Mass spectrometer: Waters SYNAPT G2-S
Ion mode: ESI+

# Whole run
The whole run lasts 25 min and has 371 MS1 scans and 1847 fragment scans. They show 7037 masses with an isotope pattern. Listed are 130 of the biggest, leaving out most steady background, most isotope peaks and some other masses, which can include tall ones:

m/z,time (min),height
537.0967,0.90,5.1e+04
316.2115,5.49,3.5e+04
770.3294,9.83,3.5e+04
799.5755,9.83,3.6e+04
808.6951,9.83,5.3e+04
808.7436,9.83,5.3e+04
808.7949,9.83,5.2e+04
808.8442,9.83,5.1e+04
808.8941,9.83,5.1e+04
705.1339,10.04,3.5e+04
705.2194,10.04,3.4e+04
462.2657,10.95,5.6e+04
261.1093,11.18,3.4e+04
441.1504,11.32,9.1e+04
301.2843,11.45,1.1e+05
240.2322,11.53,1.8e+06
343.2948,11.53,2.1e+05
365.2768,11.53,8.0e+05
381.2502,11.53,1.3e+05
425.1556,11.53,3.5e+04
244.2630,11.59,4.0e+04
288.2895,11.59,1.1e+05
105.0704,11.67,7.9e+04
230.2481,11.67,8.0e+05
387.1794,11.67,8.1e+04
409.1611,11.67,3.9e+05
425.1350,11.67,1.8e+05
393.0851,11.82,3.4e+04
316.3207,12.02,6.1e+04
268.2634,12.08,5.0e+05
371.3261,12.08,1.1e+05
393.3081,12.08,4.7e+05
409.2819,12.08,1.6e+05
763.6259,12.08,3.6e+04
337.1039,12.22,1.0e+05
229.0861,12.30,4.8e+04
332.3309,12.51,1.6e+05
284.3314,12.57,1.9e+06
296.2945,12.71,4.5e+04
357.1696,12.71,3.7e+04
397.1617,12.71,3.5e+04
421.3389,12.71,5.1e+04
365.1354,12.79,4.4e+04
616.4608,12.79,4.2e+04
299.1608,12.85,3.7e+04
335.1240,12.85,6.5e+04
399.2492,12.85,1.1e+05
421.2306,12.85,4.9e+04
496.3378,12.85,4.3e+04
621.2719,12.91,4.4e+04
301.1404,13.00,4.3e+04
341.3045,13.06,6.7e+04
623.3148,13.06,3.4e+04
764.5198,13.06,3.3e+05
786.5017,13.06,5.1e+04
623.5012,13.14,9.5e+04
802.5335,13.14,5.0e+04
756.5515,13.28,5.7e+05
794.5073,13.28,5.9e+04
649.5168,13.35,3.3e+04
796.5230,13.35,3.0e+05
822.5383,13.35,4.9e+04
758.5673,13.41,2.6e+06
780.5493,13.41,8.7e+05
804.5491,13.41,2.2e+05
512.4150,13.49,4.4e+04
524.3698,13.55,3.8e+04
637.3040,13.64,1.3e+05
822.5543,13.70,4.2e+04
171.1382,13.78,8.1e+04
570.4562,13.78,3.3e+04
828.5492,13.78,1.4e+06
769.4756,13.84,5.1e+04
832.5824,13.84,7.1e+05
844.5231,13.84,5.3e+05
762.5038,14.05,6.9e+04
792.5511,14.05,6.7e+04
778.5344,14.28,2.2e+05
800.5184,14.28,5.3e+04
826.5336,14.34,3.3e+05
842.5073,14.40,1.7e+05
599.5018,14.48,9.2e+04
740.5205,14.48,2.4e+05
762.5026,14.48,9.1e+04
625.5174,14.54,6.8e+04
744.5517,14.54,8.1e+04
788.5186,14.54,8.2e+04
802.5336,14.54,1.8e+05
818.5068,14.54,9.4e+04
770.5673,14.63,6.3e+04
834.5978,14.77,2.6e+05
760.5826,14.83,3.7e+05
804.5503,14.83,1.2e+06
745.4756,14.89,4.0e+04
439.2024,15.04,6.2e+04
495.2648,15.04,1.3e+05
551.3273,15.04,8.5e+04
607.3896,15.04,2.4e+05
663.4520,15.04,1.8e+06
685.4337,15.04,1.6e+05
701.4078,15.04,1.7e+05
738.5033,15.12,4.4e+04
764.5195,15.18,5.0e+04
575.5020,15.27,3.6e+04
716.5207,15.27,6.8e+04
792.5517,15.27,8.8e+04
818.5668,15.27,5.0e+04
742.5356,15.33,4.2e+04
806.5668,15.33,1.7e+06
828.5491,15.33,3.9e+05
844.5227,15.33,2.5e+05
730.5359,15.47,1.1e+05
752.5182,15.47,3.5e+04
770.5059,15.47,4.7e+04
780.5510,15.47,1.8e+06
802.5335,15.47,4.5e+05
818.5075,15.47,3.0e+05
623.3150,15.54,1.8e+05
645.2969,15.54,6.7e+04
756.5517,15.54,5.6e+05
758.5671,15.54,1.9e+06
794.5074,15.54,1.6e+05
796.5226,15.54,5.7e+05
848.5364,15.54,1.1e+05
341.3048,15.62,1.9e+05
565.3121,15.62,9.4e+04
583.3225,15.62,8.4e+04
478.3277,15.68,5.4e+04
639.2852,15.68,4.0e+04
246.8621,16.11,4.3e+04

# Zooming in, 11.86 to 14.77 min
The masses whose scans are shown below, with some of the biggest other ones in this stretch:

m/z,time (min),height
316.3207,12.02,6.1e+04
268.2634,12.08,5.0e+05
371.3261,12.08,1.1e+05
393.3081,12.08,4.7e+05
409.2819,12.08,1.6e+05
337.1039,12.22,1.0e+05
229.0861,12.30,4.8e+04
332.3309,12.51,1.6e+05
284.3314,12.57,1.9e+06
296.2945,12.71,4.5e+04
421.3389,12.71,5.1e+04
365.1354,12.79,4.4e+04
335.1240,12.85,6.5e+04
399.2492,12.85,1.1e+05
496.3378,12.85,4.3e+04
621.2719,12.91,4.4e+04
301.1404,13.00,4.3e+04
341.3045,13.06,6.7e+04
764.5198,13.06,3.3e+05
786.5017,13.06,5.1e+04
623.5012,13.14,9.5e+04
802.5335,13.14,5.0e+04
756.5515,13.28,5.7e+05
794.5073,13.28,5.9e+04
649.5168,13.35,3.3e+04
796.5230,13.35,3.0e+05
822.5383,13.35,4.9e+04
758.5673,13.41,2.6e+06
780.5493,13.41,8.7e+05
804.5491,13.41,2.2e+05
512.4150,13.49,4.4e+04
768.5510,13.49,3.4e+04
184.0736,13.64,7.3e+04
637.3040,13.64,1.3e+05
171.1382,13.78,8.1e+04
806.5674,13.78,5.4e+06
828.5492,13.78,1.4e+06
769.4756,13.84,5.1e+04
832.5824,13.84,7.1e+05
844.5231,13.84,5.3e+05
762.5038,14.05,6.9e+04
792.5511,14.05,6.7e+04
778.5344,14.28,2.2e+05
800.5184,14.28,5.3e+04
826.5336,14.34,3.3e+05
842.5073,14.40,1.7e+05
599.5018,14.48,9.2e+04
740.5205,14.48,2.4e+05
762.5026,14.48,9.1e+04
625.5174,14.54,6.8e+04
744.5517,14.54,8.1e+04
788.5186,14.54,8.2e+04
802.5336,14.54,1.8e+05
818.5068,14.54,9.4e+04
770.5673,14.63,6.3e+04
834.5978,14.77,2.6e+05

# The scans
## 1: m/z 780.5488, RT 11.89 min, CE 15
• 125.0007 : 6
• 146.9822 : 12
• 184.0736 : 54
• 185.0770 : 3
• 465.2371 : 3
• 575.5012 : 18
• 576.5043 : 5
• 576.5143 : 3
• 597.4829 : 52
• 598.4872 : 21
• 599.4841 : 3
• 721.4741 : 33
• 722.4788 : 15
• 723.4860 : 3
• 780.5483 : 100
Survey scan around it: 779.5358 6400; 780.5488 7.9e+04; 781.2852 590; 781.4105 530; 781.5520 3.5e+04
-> Ion formula C42H80NNaO8P+; adduct and structure open. Estimated probability 0.98.
Peaks:
  146.9822 C2H5NaO4P+
  465.2371 C23H39NaO6P+
  780.5483 C42H80NNaO8P+ (precursor)

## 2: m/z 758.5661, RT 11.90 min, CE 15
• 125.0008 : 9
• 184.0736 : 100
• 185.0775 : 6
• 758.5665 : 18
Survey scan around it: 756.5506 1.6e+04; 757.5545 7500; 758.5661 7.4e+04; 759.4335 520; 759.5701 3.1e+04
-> Elutes with scan 1, and the two masses fit one molecule, C42H80NO8P, as [M+Na]+ there and [M+H]+ here. [M+H]+ of PC 34:2, C42H80NO8P. Estimated probability 0.97.
Peaks:
  125.0008 C2H6O4P+
  184.0736 C5H15NO4P+
  758.5665 C42H81NO8P+ (precursor)

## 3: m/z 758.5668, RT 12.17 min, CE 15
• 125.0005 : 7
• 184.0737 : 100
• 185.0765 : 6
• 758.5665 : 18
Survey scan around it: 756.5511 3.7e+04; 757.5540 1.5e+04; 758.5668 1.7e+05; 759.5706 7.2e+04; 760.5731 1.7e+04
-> This mass peaks at the same time as that of scan 1, and together they fit one molecule, C42H80NO8P, as [M+Na]+ there and [M+H]+ here. [M+H]+ of PC 34:2, C42H80NO8P. Estimated probability 0.97.
Peaks:
  125.0005 C2H6O4P+
  184.0737 C5H15NO4P+
  758.5665 C42H81NO8P+ (precursor)

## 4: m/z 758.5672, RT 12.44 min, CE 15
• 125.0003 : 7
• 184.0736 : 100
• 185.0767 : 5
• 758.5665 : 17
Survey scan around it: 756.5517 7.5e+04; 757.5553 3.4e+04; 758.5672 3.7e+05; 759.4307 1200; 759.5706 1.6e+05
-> This mass peaks at the same time as that of scan 1, and the two masses fit one molecule, C42H80NO8P, as [M+Na]+ there and [M+H]+ here. [M+H]+ of PC 34:2, C42H80NO8P. Estimated probability 0.97.
Peaks:
  125.0003 C2H6O4P+
  184.0736 C5H15NO4P+
  758.5665 C42H81NO8P+ (precursor)

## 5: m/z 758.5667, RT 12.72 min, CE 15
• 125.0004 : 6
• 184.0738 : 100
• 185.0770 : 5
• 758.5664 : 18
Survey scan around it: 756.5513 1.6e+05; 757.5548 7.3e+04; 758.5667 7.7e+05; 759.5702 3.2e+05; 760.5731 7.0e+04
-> This mass peaks at the same time as that of scan 1, and the two masses fit one molecule, C42H80NO8P, as [M+Na]+ there and [M+H]+ here. [M+H]+ of PC 34:2, C42H80NO8P. Estimated probability 0.97.
Peaks:
  125.0004 C2H6O4P+
  184.0738 C5H15NO4P+
  758.5664 C42H81NO8P+ (precursor)

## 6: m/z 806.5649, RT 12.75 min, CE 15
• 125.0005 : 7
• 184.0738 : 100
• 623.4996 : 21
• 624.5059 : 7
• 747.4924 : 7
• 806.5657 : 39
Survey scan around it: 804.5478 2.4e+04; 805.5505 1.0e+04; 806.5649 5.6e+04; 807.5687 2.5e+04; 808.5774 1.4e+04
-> C46H81NO8P+; most likely C46H80NO8P as [M+H]+. No structure assigned. Estimated probability 0.93.
Peaks:
  125.0005 C2H6O4P+
  184.0738 C5H15NO4P+
  806.5657 C46H81NO8P+ (precursor)

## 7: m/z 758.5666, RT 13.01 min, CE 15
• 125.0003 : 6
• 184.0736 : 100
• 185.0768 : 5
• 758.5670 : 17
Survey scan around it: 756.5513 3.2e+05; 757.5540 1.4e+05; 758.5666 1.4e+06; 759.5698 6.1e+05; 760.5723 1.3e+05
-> This mass peaks at the same time as that of scan 1, and the two masses fit one molecule, C42H80NO8P, as [M+Na]+ there and [M+H]+ here. [M+H]+ of PC 34:2, C42H80NO8P. Estimated probability 0.97.
Peaks:
  125.0003 C2H6O4P+
  184.0736 C5H15NO4P+
  758.5670 C42H81NO8P+ (precursor)

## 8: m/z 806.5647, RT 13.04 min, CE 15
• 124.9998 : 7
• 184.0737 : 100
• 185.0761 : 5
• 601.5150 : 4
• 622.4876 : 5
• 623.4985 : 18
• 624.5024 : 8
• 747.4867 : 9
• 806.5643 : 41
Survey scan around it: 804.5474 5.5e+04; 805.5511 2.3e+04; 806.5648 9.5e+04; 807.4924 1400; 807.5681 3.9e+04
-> C46H81NO8P+; most likely C46H80NO8P as [M+H]+. No structure assigned. Estimated probability 0.94.
Peaks:
  124.9998 C2H6O4P+
  184.0737 C5H15NO4P+
  806.5643 C46H81NO8P+ (precursor)

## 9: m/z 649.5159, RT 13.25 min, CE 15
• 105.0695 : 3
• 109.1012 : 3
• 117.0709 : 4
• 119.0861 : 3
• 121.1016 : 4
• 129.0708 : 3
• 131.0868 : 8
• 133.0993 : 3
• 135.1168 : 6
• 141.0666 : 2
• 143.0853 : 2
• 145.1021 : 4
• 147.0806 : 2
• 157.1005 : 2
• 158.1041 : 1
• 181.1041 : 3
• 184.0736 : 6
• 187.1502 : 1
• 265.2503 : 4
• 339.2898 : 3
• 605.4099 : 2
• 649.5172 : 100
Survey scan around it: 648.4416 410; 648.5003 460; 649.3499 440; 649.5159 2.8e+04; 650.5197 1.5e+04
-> No confident formula. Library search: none.

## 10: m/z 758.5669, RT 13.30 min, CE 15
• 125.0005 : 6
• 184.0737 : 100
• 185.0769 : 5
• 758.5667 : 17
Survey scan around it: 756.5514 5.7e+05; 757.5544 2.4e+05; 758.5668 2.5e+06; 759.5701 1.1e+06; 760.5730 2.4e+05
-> This mass peaks at the same time as that of scan 1, and the two masses fit one molecule, C42H80NO8P, as [M+Na]+ there and [M+H]+ here. [M+H]+ of PC 34:2, C42H80NO8P. Estimated probability 0.97.
Peaks:
  125.0005 C2H6O4P+
  184.0737 C5H15NO4P+
  758.5667 C42H81NO8P+ (precursor)

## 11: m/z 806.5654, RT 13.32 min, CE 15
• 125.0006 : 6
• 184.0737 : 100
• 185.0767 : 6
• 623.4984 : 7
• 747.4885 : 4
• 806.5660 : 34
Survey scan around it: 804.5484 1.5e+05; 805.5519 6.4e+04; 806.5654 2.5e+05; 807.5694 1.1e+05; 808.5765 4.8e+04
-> phosphatidylcholine; PC 38:6; C46H80NO8P; [M+H]+. Only the total of carbons and double bonds is known.
Peaks:
  125.0006 C2H6O4P+
  184.0737 C5H15NO4P+
  806.5660 C46H81NO8P+ (precursor)

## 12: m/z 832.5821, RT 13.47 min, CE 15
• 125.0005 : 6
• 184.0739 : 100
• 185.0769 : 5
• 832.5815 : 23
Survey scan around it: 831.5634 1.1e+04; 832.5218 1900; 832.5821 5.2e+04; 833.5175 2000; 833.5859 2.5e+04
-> [M+H]+ of PC 40:7, C48H82NO8P (rule-based lipid annotation).
Peaks:
  125.0005 C2H6O4P+
  184.0739 C5H15NO4P+
  832.5815 C48H83NO8P+ (precursor)

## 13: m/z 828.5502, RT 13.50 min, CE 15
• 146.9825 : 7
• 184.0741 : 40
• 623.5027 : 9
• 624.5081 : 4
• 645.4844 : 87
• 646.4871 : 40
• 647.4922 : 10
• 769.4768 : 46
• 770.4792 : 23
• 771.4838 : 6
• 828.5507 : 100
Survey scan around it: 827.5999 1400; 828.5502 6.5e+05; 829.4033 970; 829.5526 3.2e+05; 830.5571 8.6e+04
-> Elutes with scan 11, and together they fit one molecule, C46H80NO8P, as [M+H]+ there and [M+Na]+ here. The ion is then C46H80NNaO8P+.
Peaks:
  146.9825 C2H5NaO4P+
  769.4768 C43H71NaO8P+
  828.5507 C46H80NNaO8P+ (precursor)

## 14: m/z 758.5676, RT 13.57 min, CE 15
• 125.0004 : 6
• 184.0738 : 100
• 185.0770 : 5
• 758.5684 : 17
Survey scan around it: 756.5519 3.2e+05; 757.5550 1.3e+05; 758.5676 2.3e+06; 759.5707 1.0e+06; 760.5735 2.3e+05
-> This mass peaks at the same time as that of scan 1, and together they fit one molecule, C42H80NO8P, as [M+Na]+ there and [M+H]+ here. [M+H]+ of PC 34:2, C42H80NO8P. Estimated probability 0.97.
Peaks:
  125.0004 C2H6O4P+
  184.0738 C5H15NO4P+
  758.5684 C42H81NO8P+ (precursor)

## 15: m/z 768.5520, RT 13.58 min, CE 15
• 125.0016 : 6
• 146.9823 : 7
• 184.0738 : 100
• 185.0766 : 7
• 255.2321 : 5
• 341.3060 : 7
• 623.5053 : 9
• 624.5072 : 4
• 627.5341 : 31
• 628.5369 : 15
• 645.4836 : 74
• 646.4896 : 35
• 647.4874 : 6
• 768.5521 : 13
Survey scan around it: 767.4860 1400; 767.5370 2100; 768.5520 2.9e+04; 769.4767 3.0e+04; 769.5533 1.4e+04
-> Tentative composition C43H79NO8P+. Estimated probability 0.85. Class: Glycerophospholipids.
Peaks:
  184.0738 C5H15NO4P+
  255.2321 C16H31O2+
  341.3060 C21H41O3+
  627.5341 C41H71O4+
  645.4836 C36H70O7P+
  768.5521 C43H79NO8P+ (precursor)

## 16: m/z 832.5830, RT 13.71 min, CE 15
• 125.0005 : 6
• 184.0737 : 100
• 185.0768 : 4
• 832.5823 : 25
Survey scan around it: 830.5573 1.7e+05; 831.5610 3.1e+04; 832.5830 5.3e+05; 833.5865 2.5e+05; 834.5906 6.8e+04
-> C48H83NO8P+; most likely C48H82NO8P as [M+H]+. No structure assigned. Estimated probability 0.99.
Peaks:
  125.0005 C2H6O4P+
  184.0737 C5H15NO4P+
  832.5823 C48H83NO8P+ (precursor)

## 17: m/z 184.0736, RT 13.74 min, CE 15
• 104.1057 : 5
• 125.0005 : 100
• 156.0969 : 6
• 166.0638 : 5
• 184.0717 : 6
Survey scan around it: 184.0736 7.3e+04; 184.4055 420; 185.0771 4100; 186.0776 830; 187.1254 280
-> Ion formula C5H15NO4P+; adduct and structure open. Possibly formed in the source. Estimated probability 0.98.
Peaks:
  125.0005 C2H6O4P+
  166.0638 C5H13NO3P+
  184.0717 C5H15NO4P+ (precursor)

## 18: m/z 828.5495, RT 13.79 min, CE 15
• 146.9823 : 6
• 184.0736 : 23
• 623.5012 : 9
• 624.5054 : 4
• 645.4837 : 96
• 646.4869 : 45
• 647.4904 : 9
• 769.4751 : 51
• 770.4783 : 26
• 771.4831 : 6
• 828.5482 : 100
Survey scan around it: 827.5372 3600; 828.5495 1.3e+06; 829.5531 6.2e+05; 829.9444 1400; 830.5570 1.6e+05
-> This mass peaks at the same time as that of scan 11, and together they fit one molecule, C46H80NO8P, as [M+H]+ there and [M+Na]+ here. That would make the ion C46H80NNaO8P+.
Peaks:
  146.9823 C2H5NaO4P+
  769.4751 C43H71NaO8P+
  770.4783 C42H70NNaO8P+
  828.5482 C46H80NNaO8P+ (precursor)

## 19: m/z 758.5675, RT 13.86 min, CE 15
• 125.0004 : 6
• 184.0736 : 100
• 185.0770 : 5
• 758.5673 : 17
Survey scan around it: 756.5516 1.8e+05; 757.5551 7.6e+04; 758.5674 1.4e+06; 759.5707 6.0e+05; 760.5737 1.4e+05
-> This mass peaks at the same time as that of scan 1, and together they fit one molecule, C42H80NO8P, as [M+Na]+ there and [M+H]+ here. [M+H]+ of PC 34:2, C42H80NO8P. Estimated probability 0.97.
Peaks:
  125.0004 C2H6O4P+
  184.0736 C5H15NO4P+
  758.5673 C42H81NO8P+ (precursor)

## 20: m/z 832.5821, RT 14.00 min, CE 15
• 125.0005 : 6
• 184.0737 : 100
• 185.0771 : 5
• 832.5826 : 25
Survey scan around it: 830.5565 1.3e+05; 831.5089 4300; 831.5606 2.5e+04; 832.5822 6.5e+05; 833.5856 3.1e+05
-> Ion formula C46H84NNaO8P+; adduct and structure open. This ion alone may not settle the call. Estimated probability 0.96.

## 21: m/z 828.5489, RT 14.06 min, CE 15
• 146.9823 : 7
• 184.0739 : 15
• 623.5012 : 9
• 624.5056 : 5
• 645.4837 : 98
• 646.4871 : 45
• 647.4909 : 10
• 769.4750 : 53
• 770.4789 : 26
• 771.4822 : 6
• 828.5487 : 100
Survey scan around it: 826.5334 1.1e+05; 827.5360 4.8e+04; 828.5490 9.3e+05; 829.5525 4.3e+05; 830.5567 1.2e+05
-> This mass peaks at the same time as that of scan 11, and together they fit one molecule, C46H80NO8P, as [M+H]+ there and [M+Na]+ here. So this ion is probably C46H80NNaO8P+.
Peaks:
  146.9823 C2H5NaO4P+
  769.4750 C43H71NaO8P+
  828.5487 C46H80NNaO8P+ (precursor)

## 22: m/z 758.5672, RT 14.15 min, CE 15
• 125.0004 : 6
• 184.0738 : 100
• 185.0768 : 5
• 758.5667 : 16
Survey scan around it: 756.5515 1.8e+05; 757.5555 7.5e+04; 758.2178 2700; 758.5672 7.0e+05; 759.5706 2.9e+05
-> This mass peaks at the same time as that of scan 1, and together they fit one molecule, C42H80NO8P, as [M+Na]+ there and [M+H]+ here. [M+H]+ of PC 34:2, C42H80NO8P. Estimated probability 0.97.
Peaks:
  125.0004 C2H6O4P+
  184.0738 C5H15NO4P+
  758.5667 C42H81NO8P+ (precursor)

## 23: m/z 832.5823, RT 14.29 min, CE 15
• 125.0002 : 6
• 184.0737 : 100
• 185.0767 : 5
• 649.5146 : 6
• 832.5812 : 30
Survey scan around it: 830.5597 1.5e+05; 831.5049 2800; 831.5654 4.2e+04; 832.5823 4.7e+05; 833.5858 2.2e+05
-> Ion formula C46H84NNaO8P+; adduct and structure open. Estimated probability 0.94. Class: Glycerophospholipids. This ion alone may not settle the call.

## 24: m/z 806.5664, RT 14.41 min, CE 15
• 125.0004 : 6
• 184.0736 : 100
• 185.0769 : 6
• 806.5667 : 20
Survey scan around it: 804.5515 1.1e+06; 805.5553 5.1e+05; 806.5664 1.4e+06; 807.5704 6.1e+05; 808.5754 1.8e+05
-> Ion formula C44H82NNaO8P+; adduct and structure open. Estimated probability 0.95. Class: Glycerophospholipids. This ion alone may not settle the call.

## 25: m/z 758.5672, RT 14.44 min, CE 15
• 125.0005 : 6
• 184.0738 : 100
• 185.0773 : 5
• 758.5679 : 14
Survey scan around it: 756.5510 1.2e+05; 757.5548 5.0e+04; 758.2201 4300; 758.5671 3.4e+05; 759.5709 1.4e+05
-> This mass peaks at the same time as that of scan 1, and together they fit one molecule, C42H80NO8P, as [M+Na]+ there and [M+H]+ here. [M+H]+ of PC 34:2, C42H80NO8P. Estimated probability 0.97.
Peaks:
  125.0005 C2H6O4P+
  184.0738 C5H15NO4P+
  758.5679 C42H81NO8P+ (precursor)

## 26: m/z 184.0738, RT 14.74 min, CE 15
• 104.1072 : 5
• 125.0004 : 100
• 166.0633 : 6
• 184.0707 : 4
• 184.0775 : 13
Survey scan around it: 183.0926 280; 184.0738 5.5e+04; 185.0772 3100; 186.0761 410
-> Ion formula C5H15NO4P+; adduct and structure open. Possibly formed in the source. Estimated probability 1.00.
Peaks:
  104.1072 C5H14NO+
  125.0004 C2H6O4P+
  166.0633 C5H13NO3P+

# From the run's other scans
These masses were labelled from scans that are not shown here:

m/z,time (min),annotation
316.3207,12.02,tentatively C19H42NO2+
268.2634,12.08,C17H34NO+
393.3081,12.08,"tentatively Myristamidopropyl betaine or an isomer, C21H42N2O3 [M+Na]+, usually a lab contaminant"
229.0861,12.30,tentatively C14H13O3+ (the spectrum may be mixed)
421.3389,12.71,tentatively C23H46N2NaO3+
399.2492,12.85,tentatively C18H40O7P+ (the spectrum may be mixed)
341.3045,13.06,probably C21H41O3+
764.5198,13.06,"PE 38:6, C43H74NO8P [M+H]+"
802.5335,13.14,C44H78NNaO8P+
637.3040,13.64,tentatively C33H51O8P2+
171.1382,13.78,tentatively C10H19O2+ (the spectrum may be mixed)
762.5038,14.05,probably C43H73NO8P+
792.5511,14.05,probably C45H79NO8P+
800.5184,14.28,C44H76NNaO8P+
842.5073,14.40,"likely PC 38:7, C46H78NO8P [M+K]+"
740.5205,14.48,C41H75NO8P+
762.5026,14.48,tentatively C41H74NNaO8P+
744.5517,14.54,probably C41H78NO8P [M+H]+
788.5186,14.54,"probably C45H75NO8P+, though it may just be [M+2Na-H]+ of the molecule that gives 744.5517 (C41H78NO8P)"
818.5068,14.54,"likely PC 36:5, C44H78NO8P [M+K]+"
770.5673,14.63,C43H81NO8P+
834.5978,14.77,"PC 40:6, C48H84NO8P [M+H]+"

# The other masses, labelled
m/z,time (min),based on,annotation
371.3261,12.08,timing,"probably [M+H]+ of the molecule that gives 393.3081 (tentatively Myristamidopropyl betaine or an isomer), usually a lab contaminant"
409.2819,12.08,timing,"probably [M+K]+ of the molecule that gives 393.3081 (tentatively Myristamidopropyl betaine or an isomer), usually a lab contaminant"
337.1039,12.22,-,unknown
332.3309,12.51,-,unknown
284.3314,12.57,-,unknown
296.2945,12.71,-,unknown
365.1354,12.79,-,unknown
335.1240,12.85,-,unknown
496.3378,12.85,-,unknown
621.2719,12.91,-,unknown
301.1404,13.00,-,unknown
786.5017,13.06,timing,probably [M+Na]+ of the molecule that gives 764.5198 (PE 38:6)
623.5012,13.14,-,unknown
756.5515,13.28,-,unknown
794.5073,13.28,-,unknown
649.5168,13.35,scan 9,unknown
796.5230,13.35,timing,probably [M+K]+ of the molecule that gives 758.5673 (PC 34:2)
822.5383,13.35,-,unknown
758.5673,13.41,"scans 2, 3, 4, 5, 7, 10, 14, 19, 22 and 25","PC 34:2, C42H80NO8P [M+H]+"
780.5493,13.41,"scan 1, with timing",probably [M+Na]+ of the molecule that gives 758.5673 (PC 34:2)
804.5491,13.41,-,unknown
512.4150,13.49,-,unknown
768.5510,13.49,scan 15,tentatively C43H79NO8P+
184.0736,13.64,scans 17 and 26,probably C5H15NO4P+
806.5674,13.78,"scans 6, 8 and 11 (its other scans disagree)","PC 38:6, C46H80NO8P [M+H]+"
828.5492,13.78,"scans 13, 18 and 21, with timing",probably [M+Na]+ of the molecule that gives 806.5674 (PC 38:6)
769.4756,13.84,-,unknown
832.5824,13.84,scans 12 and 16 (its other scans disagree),"PC 40:7, C48H82NO8P [M+H]+"
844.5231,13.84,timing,probably [M+K]+ of the molecule that gives 806.5674 (PC 38:6)
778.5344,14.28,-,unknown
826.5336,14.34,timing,probably [M+Na]+ of the molecule that gives 842.5073 (likely PC 38:7)
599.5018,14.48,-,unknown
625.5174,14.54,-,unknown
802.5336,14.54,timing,probably [M+Na]+ of the molecule that gives 818.5068 (likely PC 36:5)

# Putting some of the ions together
- At 12.08 min, 3 masses probably come from one molecule, tentatively Myristamidopropyl betaine or an isomer (C21H42N2O3), usually a lab contaminant: 393.3081 [M+Na]+, 371.3261 [M+H]+ and 409.2819 [M+K]+.
- At 13.06 min, 2 masses probably come from one molecule, PE 38:6 (C43H74NO8P): 764.5198 [M+H]+ and 786.5017 [M+Na]+.
- At 13.41 min, 3 masses probably come from one molecule, PC 34:2 (C42H80NO8P): 758.5673 [M+H]+, 780.5493 [M+Na]+ and 796.5230 [M+K]+.
- At 13.78 min, 3 masses probably come from one molecule, PC 38:6 (C46H80NO8P): 806.5674 [M+H]+, 828.5492 [M+Na]+ and 844.5231 [M+K]+.
- At 14.40 min, 2 masses probably come from one molecule, likely PC 38:7 (C46H78NO8P): 842.5073 [M+K]+ and 826.5336 [M+Na]+.
- At 14.54 min, 2 masses probably come from one molecule, likely PC 36:5 (C44H78NO8P): 818.5068 [M+K]+ and 802.5336 [M+Na]+.